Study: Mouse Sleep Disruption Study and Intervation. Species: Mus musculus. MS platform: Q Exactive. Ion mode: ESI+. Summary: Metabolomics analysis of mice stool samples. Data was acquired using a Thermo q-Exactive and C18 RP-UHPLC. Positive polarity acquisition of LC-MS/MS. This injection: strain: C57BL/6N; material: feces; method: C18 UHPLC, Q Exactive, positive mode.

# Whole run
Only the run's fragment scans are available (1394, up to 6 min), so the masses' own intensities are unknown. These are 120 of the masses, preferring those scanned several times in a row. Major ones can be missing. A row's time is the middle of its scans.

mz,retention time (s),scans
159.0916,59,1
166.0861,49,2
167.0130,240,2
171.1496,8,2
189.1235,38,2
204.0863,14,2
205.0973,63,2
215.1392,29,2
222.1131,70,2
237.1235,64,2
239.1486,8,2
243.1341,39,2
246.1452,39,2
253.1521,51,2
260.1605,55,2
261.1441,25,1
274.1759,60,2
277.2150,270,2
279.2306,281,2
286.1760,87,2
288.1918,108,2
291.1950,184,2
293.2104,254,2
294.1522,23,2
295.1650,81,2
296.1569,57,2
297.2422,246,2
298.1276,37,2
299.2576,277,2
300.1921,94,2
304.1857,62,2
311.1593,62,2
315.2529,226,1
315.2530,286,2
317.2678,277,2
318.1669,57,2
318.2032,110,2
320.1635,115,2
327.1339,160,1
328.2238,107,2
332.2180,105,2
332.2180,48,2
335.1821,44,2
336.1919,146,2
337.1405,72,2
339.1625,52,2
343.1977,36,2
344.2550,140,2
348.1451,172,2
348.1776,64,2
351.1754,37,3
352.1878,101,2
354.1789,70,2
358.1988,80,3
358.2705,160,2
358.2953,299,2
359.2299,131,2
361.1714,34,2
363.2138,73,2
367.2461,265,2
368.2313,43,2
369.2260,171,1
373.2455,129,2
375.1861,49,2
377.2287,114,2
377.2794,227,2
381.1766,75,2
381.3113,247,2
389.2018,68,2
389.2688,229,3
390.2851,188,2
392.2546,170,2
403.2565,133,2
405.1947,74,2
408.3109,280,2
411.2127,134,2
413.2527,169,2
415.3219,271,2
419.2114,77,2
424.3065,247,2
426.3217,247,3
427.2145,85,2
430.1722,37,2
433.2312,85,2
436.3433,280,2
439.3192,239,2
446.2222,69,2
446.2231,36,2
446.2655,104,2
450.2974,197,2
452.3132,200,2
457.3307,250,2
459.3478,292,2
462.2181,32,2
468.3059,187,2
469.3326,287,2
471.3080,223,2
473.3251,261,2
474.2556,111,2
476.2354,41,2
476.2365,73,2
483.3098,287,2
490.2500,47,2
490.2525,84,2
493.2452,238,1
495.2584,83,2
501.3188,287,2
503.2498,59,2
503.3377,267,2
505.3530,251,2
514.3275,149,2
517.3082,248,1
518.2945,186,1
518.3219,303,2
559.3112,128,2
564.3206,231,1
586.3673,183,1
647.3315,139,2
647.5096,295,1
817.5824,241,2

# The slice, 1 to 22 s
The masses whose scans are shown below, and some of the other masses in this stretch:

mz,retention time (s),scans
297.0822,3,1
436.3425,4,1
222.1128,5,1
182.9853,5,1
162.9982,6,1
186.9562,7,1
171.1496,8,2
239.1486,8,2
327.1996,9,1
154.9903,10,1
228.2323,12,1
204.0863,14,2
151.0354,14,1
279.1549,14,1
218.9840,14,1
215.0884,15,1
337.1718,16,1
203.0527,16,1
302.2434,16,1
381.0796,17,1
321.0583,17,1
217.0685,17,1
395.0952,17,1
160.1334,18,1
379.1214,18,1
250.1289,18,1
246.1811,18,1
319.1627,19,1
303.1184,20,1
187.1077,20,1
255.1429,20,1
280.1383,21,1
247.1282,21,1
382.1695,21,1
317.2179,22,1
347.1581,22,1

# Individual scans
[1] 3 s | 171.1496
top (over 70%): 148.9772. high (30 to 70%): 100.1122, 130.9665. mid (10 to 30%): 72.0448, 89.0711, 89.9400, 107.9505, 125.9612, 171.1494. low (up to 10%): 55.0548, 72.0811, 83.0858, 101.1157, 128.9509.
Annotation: Tentative composition C9H19N2O+. Some main peaks are unassigned, so the spectrum may be mixed.

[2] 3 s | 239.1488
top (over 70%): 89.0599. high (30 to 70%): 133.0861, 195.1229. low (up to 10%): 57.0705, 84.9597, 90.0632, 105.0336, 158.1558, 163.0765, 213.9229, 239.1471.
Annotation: [M+H]+ of C10H22O6, probably pentaethylene glycol, OCCOCCOCCOCCOCCO. Estimated probability 0.86. Likely class: Organooxygen compounds.
Chance of each structure for C10H22O6 [M+H]+:
- pentaethylene glycol, OCCOCCOCCOCCOCCO: 0.86
- other: 0.14
Peak assignments:
- 57.0705: C4H9+ (loss of C6H14O6)
- 89.0599: C4H9O2+ (*CCOCCO)
- 133.0861: C6H13O3+ (*CCOCCOCCO)
- 195.1229: C8H19O5+ (loss of C2H4O)
- 239.1471: C10H23O6+ precursor

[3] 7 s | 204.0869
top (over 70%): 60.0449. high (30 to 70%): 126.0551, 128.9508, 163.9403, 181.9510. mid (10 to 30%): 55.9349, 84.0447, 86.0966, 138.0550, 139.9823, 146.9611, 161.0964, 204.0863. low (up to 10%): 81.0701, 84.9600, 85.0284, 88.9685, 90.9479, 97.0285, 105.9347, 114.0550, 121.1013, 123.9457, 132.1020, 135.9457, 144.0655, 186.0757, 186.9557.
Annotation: Tentatively N-acetylglucosamine, CC(=O)NC1C(O)OC(CO)C(O)C1O or a related isomer (C8H15NO6, [M+H-H2O]+). Estimated probability 0.53.
Chance of each structure:
- N-acetylglucosamine, CC(=O)NC1C(O)OC(CO)C(O)C1O as [M+H-H2O]+: 0.20
- N-Acetyl-glucopyranosylamine, CC(=O)NC1OC(CO)C(O)C(O)C1O as [M+H-H2O]+: 0.08
- CC1=NC2C(O1)OC(CO)C(O)C2O as [M+H]+: 0.06
- N-Acetyl-D-Mannosamine, CC(=O)NC(C=O)C(O)C(O)C(O)CO as [M+H-H2O]+: 0.04
- other: 0.62
Peak assignments:
- 60.0449: C2H6NO+ (loss of C6H8O4)
- 84.0447: C4H6NO+ (loss of C4H8O4)
- 85.0284: C4H5O2+ (loss of C4H9NO3)
- 86.0966: C5H12N+ (loss of C3H2O5)
- 126.0551: C6H8NO2+ (loss of C2H6O3)
- 132.1020: C6H14NO2+ (loss of C2O3)
- 138.0550: C7H8NO2+
- 144.0655: C6H10NO3+ (loss of C2H4O2)
- 186.0757: C8H12NO4+ (loss of H2O)
- 204.0863: C8H14NO5+ precursor

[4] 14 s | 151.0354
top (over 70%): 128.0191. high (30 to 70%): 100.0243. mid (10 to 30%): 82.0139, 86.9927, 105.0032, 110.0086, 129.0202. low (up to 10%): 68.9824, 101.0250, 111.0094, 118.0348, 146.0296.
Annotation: Reads as magnesium adduct ion (MgC5H7N2O2+). Estimated probability 0.79.

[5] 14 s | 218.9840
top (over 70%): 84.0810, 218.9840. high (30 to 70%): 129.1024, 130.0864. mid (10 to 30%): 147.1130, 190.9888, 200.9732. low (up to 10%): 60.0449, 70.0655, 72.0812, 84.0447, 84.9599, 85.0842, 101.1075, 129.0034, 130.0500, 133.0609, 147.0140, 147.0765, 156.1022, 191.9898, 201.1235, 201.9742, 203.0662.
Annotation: Tentative composition C7H4N2NaO3S+. The call may need more than this one scan. Some main peaks are unassigned, so the spectrum may be mixed.

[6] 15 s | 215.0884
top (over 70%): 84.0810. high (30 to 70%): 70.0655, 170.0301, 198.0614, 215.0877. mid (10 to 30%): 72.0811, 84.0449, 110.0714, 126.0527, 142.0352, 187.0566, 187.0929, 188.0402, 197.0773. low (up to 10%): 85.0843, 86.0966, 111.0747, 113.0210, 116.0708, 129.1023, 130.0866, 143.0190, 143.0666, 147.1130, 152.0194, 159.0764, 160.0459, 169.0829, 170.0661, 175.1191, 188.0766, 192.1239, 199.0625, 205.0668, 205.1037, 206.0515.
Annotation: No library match. Formula: undetermined. Losses from the precursor: NH3 to 198.0614, H2O to 197.0773, C2H4 to 187.0566, C2H7N to 170.0301.

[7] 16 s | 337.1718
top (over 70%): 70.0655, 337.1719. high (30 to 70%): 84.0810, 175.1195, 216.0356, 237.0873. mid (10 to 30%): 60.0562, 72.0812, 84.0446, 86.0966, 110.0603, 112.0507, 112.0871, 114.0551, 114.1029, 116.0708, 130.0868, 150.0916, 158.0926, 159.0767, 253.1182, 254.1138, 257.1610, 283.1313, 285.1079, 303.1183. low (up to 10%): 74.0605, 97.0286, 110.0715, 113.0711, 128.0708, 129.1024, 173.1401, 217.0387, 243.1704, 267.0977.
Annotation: Tentative composition C12H25N4O7+. Estimated probability 0.70.
Chance of each structure for C12H24N4O7 [M+H]+:
- NC(N)=NCCCC(NCC(=O)C(O)C(O)C(O)CO)C(=O)O: 0.07
- N2-Fructopyranosylarginine, N=C(N)NCCCC(NCC1(O)OCC(O)C(O)C1O)C(=O)O: 0.07
- other: 0.86
Peak assignments:
- 70.0655: C4H8N+
- 72.0812: C4H10N+
- 74.0605: C3H8NO+
- 84.0446: C4H6NO+
- 84.0810: C5H10N+
- 86.0966: C5H12N+
- 97.0286: C5H5O2+
- 110.0603: C6H8NO+
- 110.0715: C5H8N3+
- 112.0507: C4H6N3O+
- 112.0871: C5H10N3+
- 113.0711: C5H9N2O+
- 114.0551: C5H8NO2+
- 114.1029: C5H12N3+
- 116.0708: C5H10NO2+
- 128.0708: C6H10NO2+
- 130.0868: C6H12NO2+
- 150.0916: C9H12NO+
- 158.0926: C6H12N3O2+ (loss of C6H13NO5)
- 159.0767: C6H11N2O3+ (loss of C6H14N2O4)
- 173.1401: C7H17N4O+ (loss of C5H8O6)
- 175.1195: C6H15N4O2+ (loss of C6H10O5)
- 237.0873: C11H13N2O4+
- 254.1138: C11H16N3O4+
- 257.1610: C11H21N4O3+ (loss of CH4O4)
- 337.1719: C12H25N4O7+ precursor

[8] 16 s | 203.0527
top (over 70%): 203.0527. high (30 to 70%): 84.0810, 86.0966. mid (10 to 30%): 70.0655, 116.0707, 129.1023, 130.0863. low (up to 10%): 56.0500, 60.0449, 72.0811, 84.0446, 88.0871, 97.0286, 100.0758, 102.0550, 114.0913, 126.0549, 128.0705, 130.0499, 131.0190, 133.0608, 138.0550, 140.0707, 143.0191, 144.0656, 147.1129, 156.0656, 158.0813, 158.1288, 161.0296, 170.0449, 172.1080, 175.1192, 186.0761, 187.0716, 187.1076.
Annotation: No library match. Formula: undetermined. Fragments with one fitting formula: 130.0499 C5H8NO3+, 84.0446 C4H6NO+, 60.0449 C2H6NO+, 56.0500 C3H6N+. Often a marker: 84.0446 (glutamate or glutamine fragment); isomers are possible.

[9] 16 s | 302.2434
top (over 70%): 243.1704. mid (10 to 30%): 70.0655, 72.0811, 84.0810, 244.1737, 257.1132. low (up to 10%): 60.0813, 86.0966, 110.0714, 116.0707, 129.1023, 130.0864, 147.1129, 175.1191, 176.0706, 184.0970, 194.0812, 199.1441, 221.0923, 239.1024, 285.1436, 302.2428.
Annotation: Tentative composition C15H32N3O3+. A better scan would help confirm this. Estimated probability 0.76.
Peak assignments:
- 70.0655: C4H8N+
- 72.0811: C4H10N+
- 84.0810: C5H10N+
- 86.0966: C5H12N+
- 116.0707: C5H10NO2+ (loss of C10H22N2O)
- 130.0864: C6H12NO2+ (loss of C9H20N2O)
- 147.1129: C6H15N2O2+ (loss of C9H17NO)
- 243.1704: C12H23N2O3+ (loss of C3H9N)
- 302.2428: C15H32N3O3+ precursor

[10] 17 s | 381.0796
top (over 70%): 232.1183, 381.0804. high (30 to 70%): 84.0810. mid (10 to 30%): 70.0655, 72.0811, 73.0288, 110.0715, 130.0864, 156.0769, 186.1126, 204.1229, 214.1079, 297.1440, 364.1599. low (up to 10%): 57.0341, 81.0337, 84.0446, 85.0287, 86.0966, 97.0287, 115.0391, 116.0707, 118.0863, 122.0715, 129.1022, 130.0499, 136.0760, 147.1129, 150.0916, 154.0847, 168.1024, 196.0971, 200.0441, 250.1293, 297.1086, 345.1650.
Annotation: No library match. Formula: undetermined. Fragments with one fitting formula: 156.0769 C6H10N3O2+, 150.0916 C9H12NO+, 147.1129 C6H15N2O2+, 136.0760 C8H10NO+, 130.0864 C6H12NO2+, 130.0499 C5H8NO3+, 118.0863 C5H12NO2+, 116.0707 C5H10NO2+, 115.0391 C5H7O3+, 97.0287 C5H5O2+, 86.0966 C5H12N+, 85.0287 C4H5O2+, 84.0810 C5H10N+, 84.0446 C4H6NO+, 81.0337 C5H5O+, 73.0288 C3H5O2+, 72.0811 C4H10N+, 70.0655 C4H8N+, 57.0341 C3H5O+. Often a marker: 84.0810 (lysine or pipecolate immonium); isomers are possible.

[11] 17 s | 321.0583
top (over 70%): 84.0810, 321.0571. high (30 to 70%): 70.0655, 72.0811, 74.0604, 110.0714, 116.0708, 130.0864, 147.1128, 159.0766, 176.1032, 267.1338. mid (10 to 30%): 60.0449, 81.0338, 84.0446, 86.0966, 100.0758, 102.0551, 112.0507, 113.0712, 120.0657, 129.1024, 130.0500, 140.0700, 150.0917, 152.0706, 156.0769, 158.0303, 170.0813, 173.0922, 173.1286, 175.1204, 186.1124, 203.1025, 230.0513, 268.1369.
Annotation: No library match. Formula: undetermined. Fragments with one fitting formula: 173.0922 C7H13N2O3+, 159.0766 C6H11N2O3+, 156.0769 C6H10N3O2+, 130.0864 C6H12NO2+, 130.0500 C5H8NO3+, 116.0708 C5H10NO2+, 113.0712 C5H9N2O+, 112.0507 C4H6N3O+, 110.0714 C5H8N3+, 102.0551 C4H8NO2+, 100.0758 C5H10NO+, 86.0966 C5H12N+, 84.0810 C5H10N+, 84.0446 C4H6NO+, 81.0338 C5H5O+, 74.0604 C3H8NO+, 72.0811 C4H10N+, 70.0655 C4H8N+, 60.0449 C2H6NO+. Often a marker: 110.0714 (histidine immonium), 86.0966 (leucine or isoleucine immonium), 84.0810 (lysine or pipecolate immonium); isomers are possible.

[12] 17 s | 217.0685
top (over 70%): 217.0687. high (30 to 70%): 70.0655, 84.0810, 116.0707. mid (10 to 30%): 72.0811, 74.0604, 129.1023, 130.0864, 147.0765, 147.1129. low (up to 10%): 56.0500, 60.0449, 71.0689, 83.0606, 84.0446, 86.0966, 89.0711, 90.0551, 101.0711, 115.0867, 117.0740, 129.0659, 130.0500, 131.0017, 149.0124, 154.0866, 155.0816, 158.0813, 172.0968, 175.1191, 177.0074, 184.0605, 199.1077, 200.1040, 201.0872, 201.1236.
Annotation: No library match. Formula: undetermined. Fragments with one fitting formula: 147.0765 C5H11N2O3+, 101.0711 C4H9N2O+, 84.0446 C4H6NO+, 83.0606 C4H7N2+, 74.0604 C3H8NO+, 70.0655 C4H8N+, 60.0449 C2H6NO+. Often a marker: 84.0446 (glutamate or glutamine fragment), 70.0655 (proline immonium); isomers are possible.

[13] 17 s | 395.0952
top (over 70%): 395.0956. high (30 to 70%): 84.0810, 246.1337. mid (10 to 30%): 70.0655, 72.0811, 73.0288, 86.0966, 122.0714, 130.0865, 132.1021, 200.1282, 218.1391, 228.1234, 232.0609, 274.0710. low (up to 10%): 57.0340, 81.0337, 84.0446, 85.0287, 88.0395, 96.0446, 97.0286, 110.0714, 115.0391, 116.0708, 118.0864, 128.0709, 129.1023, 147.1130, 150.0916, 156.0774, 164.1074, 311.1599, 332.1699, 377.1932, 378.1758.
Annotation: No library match. Formula: undetermined. Fragments with one fitting formula: 164.1074 C10H14NO+, 150.0916 C9H12NO+, 147.1130 C6H15N2O2+, 132.1021 C6H14NO2+, 130.0865 C6H12NO2+, 128.0709 C6H10NO2+, 122.0714 C6H8N3+, 118.0864 C5H12NO2+, 116.0708 C5H10NO2+, 115.0391 C5H7O3+, 110.0714 C5H8N3+, 97.0286 C5H5O2+, 96.0446 C5H6NO+, 88.0395 C3H6NO2+, 86.0966 C5H12N+, 85.0287 C4H5O2+, 84.0810 C5H10N+, 84.0446 C4H6NO+, 81.0337 C5H5O+, 73.0288 C3H5O2+, 72.0811 C4H10N+, 70.0655 C4H8N+, 57.0340 C3H5O+. Often a marker: 86.0966 (leucine or isoleucine immonium), 84.0810 (lysine or pipecolate immonium), 70.0655 (proline immonium); isomers are possible.

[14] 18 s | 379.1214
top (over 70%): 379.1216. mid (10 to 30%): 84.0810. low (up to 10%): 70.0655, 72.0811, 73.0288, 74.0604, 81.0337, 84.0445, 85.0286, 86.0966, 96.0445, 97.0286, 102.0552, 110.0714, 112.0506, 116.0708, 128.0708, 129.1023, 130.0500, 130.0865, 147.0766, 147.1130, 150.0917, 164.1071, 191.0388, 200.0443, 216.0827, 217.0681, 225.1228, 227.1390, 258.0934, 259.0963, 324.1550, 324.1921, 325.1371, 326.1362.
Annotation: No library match. Formula: undetermined. Losses from the precursor: C6H10O5 to 217.0681. Fragments with one fitting formula: 150.0917 C9H12NO+, 147.1130 C6H15N2O2+, 147.0766 C5H11N2O3+, 130.0865 C6H12NO2+, 130.0500 C5H8NO3+, 128.0708 C6H10NO2+, 116.0708 C5H10NO2+, 112.0506 C4H6N3O+, 110.0714 C5H8N3+, 102.0552 C4H8NO2+, 97.0286 C5H5O2+, 96.0445 C5H6NO+, 86.0966 C5H12N+, 85.0286 C4H5O2+, 84.0810 C5H10N+, 84.0445 C4H6NO+, 81.0337 C5H5O+, 74.0604 C3H8NO+, 73.0288 C3H5O2+, 72.0811 C4H10N+, 70.0655 C4H8N+. Often a marker: 110.0714 (histidine immonium), 86.0966 (leucine or isoleucine immonium), 84.0810 (lysine or pipecolate immonium); isomers are possible.

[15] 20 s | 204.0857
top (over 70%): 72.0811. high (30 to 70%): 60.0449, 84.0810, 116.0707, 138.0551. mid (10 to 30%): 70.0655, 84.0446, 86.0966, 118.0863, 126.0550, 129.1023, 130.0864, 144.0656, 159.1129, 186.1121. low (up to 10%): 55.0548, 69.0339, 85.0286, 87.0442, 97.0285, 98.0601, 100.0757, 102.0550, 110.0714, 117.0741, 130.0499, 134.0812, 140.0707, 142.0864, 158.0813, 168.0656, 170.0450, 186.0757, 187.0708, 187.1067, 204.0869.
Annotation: Ion C8H14NO5+, likely [M+H]+ of C8H13NO5; structure open. Estimated probability 0.75. Likely class: Carboxylic acids and derivatives.
Peak assignments:
- 55.0548: C4H7+ (loss of C4H7NO5)
- 60.0449: C2H6NO+ (loss of C6H8O4)
- 69.0339: C4H5O+ (loss of C4H9NO4)
- 70.0655: C4H8N+ (loss of C4H6O5)
- 72.0811: C4H10N+ (loss of C4H4O5)
- 84.0446: C4H6NO+ (loss of C4H8O4)
- 84.0810: C5H10N+ (loss of C3H4O5)
- 85.0286: C4H5O2+ (loss of C4H9NO3)
- 86.0966: C5H12N+ (loss of C3H2O5)
- 87.0442: C4H7O2+ (loss of C4H7NO3)
- 97.0285: C5H5O2+ (loss of C3H9NO3)
- 98.0601: C5H8NO+ (loss of C3H6O4)
- 100.0757: C5H10NO+ (loss of C3H4O4)
- 102.0550: C4H8NO2+ (loss of C4H6O3)
- 116.0707: C5H10NO2+ (loss of C3H4O3)
- 118.0863: C5H12NO2+ (loss of C3H2O3)
- 126.0550: C6H8NO2+ (loss of C2H6O3)
- 130.0499: C5H8NO3+ (loss of C3H6O2)
- 130.0864: C6H12NO2+ (loss of C2H2O3)
- 134.0812: C5H12NO3+ (loss of C3H2O2)
- 138.0551: C7H8NO2+
- 140.0707: C7H10NO2+ (loss of CH2O2 + H2O)
- 142.0864: C7H12NO2+ (loss of CH2O3)
- 144.0656: C6H10NO3+ (loss of C2H4O2)
- 158.0813: C7H12NO3+ (loss of CH2O2)
- 168.0656: C8H10NO3+ (loss of 2 H2O)
- 170.0450: C7H8NO4+
- 186.0757: C8H12NO4+ (loss of H2O)
- 204.0869: C8H14NO5+ precursor

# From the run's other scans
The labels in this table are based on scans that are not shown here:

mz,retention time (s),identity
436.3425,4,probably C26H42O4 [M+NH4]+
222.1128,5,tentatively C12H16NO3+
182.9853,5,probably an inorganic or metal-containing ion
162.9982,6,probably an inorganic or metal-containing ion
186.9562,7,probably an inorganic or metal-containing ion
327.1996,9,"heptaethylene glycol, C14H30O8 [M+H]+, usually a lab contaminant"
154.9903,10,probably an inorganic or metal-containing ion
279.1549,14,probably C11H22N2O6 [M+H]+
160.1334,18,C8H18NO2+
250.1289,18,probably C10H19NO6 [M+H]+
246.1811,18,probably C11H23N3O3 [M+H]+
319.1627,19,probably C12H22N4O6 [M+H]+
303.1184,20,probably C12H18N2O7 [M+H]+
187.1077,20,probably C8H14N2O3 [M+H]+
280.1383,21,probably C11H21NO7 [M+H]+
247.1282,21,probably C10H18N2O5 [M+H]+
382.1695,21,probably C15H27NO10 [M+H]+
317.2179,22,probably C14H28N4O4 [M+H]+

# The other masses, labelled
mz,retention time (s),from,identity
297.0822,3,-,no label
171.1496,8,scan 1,tentatively C9H19N2O+ (the spectrum may be mixed)
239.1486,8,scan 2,"likely pentaethylene glycol, C10H22O6 [M+H]+, usually a lab contaminant"
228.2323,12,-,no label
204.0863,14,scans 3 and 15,"tentatively N-acetylglucosamine or an isomer, C8H15NO6 [M+H-H2O]+"
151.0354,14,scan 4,probably a magnesium adduct ion
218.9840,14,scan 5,tentatively C7H4N2NaO3S+ (the spectrum may be mixed)
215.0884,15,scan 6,no label
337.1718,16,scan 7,tentatively C12H25N4O7+
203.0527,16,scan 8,no label
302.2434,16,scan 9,tentatively C15H32N3O3+
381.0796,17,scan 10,no label
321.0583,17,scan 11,no label
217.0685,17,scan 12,no label
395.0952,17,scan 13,no label
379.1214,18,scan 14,no label
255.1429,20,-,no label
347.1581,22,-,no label